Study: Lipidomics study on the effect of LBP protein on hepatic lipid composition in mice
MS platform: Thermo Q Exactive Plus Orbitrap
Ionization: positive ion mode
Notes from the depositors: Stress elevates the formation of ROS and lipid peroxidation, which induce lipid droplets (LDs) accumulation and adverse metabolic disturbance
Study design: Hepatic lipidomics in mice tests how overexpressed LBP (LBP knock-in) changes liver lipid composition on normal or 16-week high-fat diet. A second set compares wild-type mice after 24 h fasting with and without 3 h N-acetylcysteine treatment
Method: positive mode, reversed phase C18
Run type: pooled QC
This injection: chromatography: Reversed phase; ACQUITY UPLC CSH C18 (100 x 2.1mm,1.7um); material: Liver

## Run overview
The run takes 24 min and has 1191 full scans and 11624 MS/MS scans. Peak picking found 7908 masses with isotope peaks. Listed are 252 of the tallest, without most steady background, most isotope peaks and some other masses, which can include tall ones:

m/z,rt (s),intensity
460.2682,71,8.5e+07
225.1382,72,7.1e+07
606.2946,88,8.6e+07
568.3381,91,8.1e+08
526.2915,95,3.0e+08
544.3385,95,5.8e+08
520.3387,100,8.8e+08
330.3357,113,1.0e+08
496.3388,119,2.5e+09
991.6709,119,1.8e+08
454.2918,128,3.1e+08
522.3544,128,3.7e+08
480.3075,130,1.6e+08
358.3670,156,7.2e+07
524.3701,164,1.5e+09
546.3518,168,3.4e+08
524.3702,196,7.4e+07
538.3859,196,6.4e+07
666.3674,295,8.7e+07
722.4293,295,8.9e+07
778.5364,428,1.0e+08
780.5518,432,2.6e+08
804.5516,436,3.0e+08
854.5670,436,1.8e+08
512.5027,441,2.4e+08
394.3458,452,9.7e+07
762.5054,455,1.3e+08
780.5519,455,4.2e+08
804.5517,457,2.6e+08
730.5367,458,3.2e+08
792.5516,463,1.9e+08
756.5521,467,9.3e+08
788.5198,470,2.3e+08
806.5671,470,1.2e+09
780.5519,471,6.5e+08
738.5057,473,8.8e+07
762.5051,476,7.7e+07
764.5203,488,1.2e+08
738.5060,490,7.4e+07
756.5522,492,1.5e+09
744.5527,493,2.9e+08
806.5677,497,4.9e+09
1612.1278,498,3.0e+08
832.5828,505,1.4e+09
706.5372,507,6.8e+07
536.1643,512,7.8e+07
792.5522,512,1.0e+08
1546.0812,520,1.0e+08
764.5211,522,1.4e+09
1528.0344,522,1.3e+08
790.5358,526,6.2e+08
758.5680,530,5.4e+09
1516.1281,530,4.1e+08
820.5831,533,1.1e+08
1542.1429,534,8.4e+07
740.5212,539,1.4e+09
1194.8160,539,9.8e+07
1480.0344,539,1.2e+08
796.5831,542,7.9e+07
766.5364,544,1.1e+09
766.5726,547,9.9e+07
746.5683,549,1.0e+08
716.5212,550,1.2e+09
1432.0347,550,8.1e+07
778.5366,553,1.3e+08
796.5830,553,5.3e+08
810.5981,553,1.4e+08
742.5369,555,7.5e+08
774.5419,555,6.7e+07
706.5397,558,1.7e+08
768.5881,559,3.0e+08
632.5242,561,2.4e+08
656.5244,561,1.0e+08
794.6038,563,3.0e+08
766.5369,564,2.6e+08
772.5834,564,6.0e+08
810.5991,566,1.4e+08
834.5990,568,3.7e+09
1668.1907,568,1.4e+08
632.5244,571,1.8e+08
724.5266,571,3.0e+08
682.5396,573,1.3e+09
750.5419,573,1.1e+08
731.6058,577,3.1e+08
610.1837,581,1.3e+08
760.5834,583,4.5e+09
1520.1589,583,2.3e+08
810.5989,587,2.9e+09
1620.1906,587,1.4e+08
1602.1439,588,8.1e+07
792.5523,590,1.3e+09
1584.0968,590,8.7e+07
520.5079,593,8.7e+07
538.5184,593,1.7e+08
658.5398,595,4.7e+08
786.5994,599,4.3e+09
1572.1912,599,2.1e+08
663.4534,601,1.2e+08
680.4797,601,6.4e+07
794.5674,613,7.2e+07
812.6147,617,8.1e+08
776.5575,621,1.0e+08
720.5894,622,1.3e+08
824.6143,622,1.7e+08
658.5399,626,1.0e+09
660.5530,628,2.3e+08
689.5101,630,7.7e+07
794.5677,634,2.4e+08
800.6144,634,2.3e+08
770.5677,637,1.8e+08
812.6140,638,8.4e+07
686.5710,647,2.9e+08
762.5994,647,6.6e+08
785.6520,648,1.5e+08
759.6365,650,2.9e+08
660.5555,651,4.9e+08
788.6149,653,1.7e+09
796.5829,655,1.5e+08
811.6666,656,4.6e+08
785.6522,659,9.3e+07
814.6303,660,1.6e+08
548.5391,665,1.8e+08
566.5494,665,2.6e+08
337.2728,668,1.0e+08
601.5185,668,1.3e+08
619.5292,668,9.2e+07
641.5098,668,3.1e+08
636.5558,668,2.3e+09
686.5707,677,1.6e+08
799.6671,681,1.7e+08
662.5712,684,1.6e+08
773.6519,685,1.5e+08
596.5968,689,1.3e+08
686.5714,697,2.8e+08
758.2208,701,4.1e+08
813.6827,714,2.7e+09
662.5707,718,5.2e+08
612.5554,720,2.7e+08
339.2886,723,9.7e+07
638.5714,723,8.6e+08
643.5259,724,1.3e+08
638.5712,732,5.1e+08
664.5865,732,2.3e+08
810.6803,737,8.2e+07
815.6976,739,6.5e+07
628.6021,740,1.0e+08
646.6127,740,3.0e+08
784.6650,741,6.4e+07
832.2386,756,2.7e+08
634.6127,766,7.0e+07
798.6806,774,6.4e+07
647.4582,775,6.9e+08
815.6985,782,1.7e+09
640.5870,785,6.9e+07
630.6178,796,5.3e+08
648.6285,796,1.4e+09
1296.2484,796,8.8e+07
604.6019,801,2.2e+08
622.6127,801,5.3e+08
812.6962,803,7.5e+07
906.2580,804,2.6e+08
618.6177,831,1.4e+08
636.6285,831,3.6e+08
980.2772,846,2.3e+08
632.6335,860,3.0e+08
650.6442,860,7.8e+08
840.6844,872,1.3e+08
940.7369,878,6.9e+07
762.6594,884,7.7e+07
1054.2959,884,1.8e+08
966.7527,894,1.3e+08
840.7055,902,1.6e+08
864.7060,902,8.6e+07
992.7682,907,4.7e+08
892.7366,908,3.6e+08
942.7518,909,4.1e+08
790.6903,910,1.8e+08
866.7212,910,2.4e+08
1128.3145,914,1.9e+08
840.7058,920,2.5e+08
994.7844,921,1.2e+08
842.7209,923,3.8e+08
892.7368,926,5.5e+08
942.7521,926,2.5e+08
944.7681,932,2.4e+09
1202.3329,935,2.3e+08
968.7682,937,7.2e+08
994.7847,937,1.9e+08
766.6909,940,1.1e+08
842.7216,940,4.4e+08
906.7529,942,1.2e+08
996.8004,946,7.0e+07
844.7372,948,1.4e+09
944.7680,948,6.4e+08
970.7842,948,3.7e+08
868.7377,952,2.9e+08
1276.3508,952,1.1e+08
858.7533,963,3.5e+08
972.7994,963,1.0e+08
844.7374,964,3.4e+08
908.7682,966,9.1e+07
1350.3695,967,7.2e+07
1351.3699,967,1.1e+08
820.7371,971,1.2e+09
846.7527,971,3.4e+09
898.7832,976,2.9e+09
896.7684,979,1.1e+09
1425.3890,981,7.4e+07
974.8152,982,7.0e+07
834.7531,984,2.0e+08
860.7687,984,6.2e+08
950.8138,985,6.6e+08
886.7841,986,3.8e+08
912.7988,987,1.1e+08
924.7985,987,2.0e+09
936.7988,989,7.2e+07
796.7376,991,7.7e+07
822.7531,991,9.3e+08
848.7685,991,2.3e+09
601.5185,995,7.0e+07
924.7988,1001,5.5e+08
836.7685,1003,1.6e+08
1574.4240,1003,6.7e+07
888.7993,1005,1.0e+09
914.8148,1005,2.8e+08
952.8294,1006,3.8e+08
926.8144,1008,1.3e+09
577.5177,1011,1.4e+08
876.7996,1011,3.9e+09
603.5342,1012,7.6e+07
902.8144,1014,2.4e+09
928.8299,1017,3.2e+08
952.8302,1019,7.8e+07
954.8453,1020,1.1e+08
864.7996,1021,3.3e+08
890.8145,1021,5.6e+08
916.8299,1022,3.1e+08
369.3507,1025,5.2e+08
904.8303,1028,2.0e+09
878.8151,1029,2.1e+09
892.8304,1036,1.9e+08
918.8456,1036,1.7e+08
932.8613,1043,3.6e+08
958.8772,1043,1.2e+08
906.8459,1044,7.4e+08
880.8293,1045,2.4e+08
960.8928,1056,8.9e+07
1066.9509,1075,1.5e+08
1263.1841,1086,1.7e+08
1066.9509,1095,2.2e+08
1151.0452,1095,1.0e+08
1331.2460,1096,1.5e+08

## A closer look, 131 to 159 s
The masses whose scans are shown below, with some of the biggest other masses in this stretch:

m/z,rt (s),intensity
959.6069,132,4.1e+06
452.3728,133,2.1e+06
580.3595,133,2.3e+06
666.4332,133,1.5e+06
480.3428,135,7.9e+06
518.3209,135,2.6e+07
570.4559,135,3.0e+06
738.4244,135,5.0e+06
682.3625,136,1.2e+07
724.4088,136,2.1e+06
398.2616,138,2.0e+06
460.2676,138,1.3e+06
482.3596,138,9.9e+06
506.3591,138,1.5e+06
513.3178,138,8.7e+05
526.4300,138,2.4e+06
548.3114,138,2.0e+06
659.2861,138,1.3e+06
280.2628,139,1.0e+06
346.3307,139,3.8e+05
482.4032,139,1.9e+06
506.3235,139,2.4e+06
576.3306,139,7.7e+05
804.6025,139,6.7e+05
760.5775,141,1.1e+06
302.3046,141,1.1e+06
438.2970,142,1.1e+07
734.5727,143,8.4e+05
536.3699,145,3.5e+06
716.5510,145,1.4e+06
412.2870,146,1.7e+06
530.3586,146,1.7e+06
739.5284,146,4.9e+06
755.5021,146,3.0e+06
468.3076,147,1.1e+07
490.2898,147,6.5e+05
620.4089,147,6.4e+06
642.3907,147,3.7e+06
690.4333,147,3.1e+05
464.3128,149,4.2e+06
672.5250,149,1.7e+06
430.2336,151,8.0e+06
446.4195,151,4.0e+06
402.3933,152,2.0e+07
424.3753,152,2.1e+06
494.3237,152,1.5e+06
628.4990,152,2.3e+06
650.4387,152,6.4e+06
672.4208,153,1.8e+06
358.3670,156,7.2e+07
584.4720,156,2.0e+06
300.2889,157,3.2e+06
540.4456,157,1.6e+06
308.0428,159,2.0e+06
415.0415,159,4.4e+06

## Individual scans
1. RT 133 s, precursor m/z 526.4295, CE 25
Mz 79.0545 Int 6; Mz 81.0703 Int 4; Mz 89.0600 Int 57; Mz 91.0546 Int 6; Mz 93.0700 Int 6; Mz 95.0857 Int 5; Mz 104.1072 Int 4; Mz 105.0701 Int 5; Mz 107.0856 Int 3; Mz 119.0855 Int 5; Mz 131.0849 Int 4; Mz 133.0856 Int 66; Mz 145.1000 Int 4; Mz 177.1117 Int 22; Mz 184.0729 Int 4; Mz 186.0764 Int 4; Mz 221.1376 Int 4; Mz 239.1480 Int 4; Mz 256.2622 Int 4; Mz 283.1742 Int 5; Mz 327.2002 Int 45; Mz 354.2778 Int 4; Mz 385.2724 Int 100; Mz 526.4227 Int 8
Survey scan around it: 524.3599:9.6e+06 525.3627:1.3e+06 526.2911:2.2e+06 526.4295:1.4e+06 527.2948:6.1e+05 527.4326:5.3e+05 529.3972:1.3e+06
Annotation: Tentative composition C27H60NO8+. The spectrum may be mixed.

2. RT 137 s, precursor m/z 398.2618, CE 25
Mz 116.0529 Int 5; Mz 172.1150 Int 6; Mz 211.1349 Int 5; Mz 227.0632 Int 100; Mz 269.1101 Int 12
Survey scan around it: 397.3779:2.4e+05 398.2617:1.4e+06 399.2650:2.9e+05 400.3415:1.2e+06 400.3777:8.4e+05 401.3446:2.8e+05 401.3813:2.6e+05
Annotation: Tentative composition C24H36N3S+.
Chance of each structure for C24H35N3S [M+H]+: CCCCN(CCCC)C(=S)Nc1ccc(N(c2ccccc2)C(C)C)cc1 (in silico) 0.10 | none of these 0.90
Peak assignments: 269.1101 = C16H17N2S+ | 227.0632 = C13H11N2S+ | 172.1150 = C9H18NS+ | 116.0529 = C5H10NS+

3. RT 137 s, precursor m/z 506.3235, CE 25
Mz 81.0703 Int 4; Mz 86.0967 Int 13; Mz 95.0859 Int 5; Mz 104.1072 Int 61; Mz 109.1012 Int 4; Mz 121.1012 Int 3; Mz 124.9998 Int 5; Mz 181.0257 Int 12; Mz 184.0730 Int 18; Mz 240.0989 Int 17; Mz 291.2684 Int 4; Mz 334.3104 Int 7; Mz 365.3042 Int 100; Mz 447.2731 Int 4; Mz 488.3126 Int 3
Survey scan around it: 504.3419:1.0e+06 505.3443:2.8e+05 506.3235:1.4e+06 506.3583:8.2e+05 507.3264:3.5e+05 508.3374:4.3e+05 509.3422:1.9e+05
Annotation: Ion formula C25H49NO7P+; adduct and structure open.

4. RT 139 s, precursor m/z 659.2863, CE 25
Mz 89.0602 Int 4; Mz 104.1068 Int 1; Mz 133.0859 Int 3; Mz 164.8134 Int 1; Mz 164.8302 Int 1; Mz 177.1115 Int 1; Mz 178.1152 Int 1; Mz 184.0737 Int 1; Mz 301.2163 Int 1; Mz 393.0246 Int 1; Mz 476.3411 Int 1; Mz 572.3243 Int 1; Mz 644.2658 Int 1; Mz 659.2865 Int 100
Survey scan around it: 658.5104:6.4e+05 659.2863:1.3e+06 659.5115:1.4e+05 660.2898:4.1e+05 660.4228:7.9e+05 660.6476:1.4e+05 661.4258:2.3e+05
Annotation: C33H50NaO8P2+; most likely C33H50O8P2 as [M+Na]+. No structure assigned. This ion alone may not settle the call.
Peak assignments: 659.2865 = precursor | 644.2658 = C32H47NaO8P2+• | 301.2163 = C20H29O2+

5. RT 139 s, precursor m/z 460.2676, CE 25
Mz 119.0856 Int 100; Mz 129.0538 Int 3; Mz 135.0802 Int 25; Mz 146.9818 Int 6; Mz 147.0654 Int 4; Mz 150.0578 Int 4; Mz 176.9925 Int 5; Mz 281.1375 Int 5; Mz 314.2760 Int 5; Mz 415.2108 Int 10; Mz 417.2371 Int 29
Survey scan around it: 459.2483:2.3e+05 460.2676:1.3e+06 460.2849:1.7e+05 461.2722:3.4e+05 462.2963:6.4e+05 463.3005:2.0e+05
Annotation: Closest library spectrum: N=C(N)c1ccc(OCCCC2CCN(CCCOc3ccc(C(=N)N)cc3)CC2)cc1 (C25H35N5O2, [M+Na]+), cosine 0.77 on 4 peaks; too weak to name it. Formula: undetermined. Small ions: 119.0856 C9H11+.

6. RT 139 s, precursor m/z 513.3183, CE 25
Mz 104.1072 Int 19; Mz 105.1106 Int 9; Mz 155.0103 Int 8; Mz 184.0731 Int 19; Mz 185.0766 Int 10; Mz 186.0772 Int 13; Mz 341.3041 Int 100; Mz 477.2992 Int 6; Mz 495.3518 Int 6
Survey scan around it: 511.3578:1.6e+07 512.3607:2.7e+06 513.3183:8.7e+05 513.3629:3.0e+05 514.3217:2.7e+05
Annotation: Ion formula C24H50O9P+; adduct and structure open.

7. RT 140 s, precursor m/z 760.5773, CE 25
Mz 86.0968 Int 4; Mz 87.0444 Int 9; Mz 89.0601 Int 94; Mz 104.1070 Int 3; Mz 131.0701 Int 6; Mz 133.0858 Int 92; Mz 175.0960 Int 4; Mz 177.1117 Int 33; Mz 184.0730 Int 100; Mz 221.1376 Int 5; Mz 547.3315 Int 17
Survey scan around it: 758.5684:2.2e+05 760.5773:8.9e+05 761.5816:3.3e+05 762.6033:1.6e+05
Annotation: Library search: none. Formula: undetermined. Small ions: 89.0601 C4H9O2+, 87.0444 C4H7O2+. Often a marker: 89.0601 (polyethylene glycol unit); isomers are possible.

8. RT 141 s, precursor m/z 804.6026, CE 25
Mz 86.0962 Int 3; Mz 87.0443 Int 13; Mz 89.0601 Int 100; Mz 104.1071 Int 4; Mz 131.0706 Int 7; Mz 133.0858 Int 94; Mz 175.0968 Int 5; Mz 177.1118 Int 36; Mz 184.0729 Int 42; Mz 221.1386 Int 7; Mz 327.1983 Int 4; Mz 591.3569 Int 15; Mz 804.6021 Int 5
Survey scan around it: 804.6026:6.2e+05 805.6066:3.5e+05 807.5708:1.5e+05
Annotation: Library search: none. Formula: undetermined. Small ions: 131.0706 C6H11O3+, 89.0601 C4H9O2+, 87.0443 C4H7O2+. Often a marker: 89.0601 (polyethylene glycol unit); isomers are possible.

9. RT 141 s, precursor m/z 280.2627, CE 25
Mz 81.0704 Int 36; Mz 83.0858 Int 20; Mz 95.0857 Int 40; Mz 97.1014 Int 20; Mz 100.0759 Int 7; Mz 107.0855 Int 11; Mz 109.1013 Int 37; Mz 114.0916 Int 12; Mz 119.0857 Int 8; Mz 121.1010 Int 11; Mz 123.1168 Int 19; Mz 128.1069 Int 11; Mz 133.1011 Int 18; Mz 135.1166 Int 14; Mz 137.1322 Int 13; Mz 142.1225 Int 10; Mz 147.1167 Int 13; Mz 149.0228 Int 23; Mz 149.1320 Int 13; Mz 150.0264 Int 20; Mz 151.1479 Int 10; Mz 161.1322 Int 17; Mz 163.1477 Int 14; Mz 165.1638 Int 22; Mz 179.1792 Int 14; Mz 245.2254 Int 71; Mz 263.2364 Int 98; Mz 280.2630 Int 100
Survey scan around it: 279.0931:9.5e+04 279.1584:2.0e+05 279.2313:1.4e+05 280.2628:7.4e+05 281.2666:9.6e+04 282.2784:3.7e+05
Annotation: Likely the lipid FA 18:2 amide (C18H33NO, [M+H]+).
Peak assignments: 280.2630 = precursor | 263.2364 = C18H31O+ loss of NH3 | 179.1792 = C13H23+ | 165.1638 = C12H21+ | 163.1477 = C12H19+ | 151.1479 = C11H19+ | 149.1320 = C11H17+ | 147.1167 = C11H15+ | 142.1225 = C8H16NO+ | 137.1322 = C10H17+ | 135.1166 = C10H15+ | 133.1011 = C10H13+ | 128.1069 = C7H14NO+ | 123.1168 = C9H15+ | 121.1010 = C9H13+ | 119.0857 = C9H11+ | 114.0916 = C6H12NO+ | 109.1013 = C8H13+ | 107.0855 = C8H11+ | 100.0759 = C5H10NO+ | 97.1014 = C7H13+ | 95.0857 = C7H11+ | 83.0858 = C6H11+ | 81.0704 = C6H9+

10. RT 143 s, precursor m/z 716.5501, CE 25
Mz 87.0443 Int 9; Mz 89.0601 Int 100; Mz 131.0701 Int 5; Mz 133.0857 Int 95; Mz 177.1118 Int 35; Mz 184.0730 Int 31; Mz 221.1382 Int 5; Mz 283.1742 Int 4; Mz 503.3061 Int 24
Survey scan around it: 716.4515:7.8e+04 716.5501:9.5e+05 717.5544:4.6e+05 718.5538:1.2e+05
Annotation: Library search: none. Formula: undetermined. Small ions: 89.0601 C4H9O2+, 87.0443 C4H7O2+. Often a marker: 89.0601 (polyethylene glycol unit); isomers are possible.

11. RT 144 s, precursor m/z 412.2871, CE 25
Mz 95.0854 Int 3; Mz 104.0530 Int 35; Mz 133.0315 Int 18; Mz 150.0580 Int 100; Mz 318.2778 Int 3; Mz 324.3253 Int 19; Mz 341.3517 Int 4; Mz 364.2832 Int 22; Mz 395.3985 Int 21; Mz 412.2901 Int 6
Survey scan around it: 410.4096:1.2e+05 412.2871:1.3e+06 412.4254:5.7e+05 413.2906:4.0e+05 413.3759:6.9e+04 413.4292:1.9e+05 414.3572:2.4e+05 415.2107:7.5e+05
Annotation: Likely the lipid FA 18:2 amide of methionine (C23H41NO3S, [M+H]+).
Peak assignments: 412.2901 = precursor | 150.0580 = C5H12NO2S+ | 133.0315 = C5H9O2S+ | 104.0530 = C4H10NS+

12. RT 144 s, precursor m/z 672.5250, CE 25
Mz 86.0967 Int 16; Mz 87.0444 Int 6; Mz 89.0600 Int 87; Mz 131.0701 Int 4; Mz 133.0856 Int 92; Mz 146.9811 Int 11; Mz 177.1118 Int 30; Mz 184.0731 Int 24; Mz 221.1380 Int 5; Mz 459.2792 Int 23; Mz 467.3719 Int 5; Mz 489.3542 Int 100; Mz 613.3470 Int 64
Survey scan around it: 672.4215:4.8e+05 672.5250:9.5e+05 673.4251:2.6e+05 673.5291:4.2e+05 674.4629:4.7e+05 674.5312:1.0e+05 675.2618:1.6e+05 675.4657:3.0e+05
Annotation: C34H74NO11+; most likely C34H70O11 as [M+NH4]+. No structure assigned. Likely class: Organooxygen compounds.
Chance of each structure for C34H70O11 [M+NH4]+: CCCCCCCCCCCCCCOCCOCCOCCOCCOCCOCCOCCOCCOCCOCCO 0.44 | none of these 0.56
Peak assignments: 459.2792 = C20H43O11+ | 221.1380 = C10H21O5+ | 177.1118 = C8H17O4+ | 133.0856 = C6H13O3+ | 89.0600 = C4H9O2+ | 87.0444 = C4H7O2+

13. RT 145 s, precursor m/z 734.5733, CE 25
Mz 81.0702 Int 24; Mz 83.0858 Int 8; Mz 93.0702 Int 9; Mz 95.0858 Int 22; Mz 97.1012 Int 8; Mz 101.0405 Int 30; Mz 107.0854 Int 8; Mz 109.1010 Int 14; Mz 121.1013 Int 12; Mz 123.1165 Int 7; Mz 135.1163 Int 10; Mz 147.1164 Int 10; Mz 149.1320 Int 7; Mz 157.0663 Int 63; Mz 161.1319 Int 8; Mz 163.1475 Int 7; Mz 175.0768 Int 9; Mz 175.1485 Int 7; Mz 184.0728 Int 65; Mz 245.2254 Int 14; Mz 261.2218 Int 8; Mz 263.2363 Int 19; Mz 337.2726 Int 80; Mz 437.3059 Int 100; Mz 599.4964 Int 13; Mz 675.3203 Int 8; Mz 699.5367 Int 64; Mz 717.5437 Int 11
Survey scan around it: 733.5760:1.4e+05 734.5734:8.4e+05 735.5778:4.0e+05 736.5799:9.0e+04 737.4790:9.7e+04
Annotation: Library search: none. Formula: undetermined. Small ions: 123.1165 C9H15+, 121.1013 C9H13+, 109.1010 C8H13+, 107.0854 C8H11+, 97.1012 C7H13+, 95.0858 C7H11+, 93.0702 C7H9+, 83.0858 C6H11+, 81.0702 C6H9+.

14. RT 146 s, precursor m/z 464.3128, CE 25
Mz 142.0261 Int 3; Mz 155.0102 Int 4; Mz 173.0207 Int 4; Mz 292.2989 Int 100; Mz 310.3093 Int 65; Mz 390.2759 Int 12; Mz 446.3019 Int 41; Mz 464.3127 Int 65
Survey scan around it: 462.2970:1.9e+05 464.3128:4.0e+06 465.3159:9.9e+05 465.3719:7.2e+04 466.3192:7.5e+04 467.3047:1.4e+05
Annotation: C23H47NO6P+; most likely C23H46NO6P as [M+H]+. No structure assigned.

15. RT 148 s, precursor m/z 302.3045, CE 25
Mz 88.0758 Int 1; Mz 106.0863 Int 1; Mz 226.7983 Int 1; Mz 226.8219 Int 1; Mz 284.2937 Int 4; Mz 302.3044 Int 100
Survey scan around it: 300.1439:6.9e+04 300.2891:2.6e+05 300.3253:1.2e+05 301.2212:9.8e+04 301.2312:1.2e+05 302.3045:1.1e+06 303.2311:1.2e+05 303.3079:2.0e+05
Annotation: Ion formula C18H40NO2+; adduct and structure open.

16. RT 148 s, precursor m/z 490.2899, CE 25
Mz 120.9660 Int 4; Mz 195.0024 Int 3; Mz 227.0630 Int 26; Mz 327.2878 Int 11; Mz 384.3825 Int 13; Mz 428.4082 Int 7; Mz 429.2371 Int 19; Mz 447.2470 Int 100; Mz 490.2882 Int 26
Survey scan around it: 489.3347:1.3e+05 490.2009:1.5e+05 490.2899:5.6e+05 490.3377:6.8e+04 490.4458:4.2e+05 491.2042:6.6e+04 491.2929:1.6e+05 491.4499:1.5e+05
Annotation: Ion formula C22H46NNaO7P+; adduct and structure open. The spectrum may be mixed.

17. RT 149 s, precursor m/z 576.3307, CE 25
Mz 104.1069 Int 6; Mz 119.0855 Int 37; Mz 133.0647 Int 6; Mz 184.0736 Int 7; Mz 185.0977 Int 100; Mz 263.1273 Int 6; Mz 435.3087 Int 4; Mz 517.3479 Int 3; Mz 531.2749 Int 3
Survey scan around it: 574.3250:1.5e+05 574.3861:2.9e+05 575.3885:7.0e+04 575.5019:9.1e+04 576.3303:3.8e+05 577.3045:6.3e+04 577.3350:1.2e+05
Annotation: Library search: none. Formula: undetermined. Small ions: 119.0855 C9H11+, 104.1069 C5H14NO+.

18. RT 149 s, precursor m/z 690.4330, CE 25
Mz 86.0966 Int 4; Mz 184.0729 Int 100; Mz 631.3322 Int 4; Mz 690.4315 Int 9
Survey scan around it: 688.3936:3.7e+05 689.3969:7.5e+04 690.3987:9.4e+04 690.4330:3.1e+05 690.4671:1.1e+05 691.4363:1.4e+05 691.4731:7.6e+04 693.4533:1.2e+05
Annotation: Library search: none. Formula candidates: C35H65NO10P+ 0.76.

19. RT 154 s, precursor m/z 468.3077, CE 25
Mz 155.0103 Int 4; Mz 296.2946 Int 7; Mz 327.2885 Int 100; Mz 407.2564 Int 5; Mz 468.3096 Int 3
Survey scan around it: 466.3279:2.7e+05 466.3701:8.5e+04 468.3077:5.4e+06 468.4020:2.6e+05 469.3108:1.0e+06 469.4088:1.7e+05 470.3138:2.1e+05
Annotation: lysophosphatidylethanolamine; LPE 17:0; C22H46NO7P; [M+H]+.
Peak assignments: 468.3096 = precursor | 407.2564 = C20H40O6P+ loss of C2H7NO | 296.2946 = C19H38NO+ | 155.0103 = C3H8O5P+

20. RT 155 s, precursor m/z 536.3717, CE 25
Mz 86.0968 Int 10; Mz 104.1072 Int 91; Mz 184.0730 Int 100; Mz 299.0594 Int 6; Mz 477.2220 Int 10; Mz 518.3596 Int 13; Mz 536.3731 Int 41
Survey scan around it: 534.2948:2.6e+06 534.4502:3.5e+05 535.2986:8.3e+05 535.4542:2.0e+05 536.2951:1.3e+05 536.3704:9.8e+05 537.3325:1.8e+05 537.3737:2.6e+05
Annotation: Level 3: LPC 19:1 | C27H54NO7P | [M+H]+.
Peak assignments: 536.3731 = precursor | 518.3596 = C27H53NO6P+ loss of H2O | 184.0730 = C5H15NO4P+ | 104.1072 = C5H14NO+ | 86.0968 = C5H12N+

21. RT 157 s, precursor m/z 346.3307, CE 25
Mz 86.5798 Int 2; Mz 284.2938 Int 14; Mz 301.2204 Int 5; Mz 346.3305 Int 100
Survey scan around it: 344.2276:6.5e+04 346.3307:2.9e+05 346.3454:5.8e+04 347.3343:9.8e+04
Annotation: Tentative composition C20H44NO3+. This ion alone may not settle the call.

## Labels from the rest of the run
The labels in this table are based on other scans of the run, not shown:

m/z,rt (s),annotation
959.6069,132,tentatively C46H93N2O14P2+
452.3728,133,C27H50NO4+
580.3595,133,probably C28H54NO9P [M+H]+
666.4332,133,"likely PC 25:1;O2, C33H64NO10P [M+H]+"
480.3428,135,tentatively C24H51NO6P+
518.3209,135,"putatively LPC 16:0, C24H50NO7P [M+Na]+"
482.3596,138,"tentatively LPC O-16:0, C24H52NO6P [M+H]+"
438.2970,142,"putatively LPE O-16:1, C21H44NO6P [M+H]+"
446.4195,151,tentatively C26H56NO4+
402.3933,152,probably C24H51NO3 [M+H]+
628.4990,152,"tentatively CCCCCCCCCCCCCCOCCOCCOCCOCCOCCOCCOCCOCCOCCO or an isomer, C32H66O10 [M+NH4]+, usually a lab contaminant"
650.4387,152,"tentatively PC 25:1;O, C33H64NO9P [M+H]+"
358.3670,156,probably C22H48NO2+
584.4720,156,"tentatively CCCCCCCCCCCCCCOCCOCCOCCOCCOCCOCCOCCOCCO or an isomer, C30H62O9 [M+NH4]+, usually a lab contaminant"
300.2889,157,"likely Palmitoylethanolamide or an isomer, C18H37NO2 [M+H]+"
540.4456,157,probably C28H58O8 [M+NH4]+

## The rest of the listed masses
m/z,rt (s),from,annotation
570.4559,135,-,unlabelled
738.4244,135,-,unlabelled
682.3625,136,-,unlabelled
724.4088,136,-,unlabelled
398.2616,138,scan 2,tentatively C24H36N3S+
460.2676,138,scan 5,unlabelled
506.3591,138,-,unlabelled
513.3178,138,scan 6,probably C24H50O9P+
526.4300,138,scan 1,tentatively C27H60NO8+ (the spectrum may be mixed)
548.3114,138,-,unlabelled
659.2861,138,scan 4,probably C33H50O8P2 [M+Na]+
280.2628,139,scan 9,"likely FA 18:2 amide, C18H33NO [M+H]+"
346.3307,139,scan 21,tentatively C20H44NO3+
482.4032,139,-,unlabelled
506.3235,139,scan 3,probably C25H49NO7P+
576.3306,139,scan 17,unlabelled
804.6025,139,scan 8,unlabelled
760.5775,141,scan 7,unlabelled
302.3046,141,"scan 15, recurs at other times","probably C18H40NO2+ (perhaps background, or a peak's tail)"
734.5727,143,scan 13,unlabelled
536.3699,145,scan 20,"LPC 19:1, C27H54NO7P [M+H]+"
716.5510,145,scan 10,unlabelled
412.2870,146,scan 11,"likely FA 18:2 amide of methionine, C23H41NO3S [M+H]+"
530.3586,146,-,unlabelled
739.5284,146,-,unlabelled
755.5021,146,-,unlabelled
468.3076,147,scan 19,"LPE 17:0, C22H46NO7P [M+H]+"
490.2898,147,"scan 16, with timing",probably [M+Na]+ of the molecule that gives 468.3076 (LPE 17:0)
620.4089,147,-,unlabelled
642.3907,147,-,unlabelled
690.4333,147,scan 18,unlabelled
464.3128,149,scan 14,probably C23H46NO6P [M+H]+
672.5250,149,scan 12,probably C34H70O11 [M+NH4]+
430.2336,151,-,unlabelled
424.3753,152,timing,probably [M+Na]+ of the molecule that gives 402.3933 (C24H51NO3)
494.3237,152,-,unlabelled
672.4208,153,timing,probably [M+Na]+ of the molecule that gives 650.4387 (tentatively PC 25:1;O)
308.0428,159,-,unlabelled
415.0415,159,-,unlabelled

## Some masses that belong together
- At 147 s, 2 masses probably come from one molecule, LPE 17:0 (C22H46NO7P): 468.3076 [M+H]+ and 490.2898 [M+Na]+.
- At 152 s, 2 masses probably come from one molecule, tentatively PC 25:1;O (C33H64NO9P): 650.4387 [M+H]+ and 672.4208 [M+Na]+.
- At 152 s, 2 masses probably come from one molecule, C24H51NO3: 402.3933 [M+H]+ and 424.3753 [M+Na]+.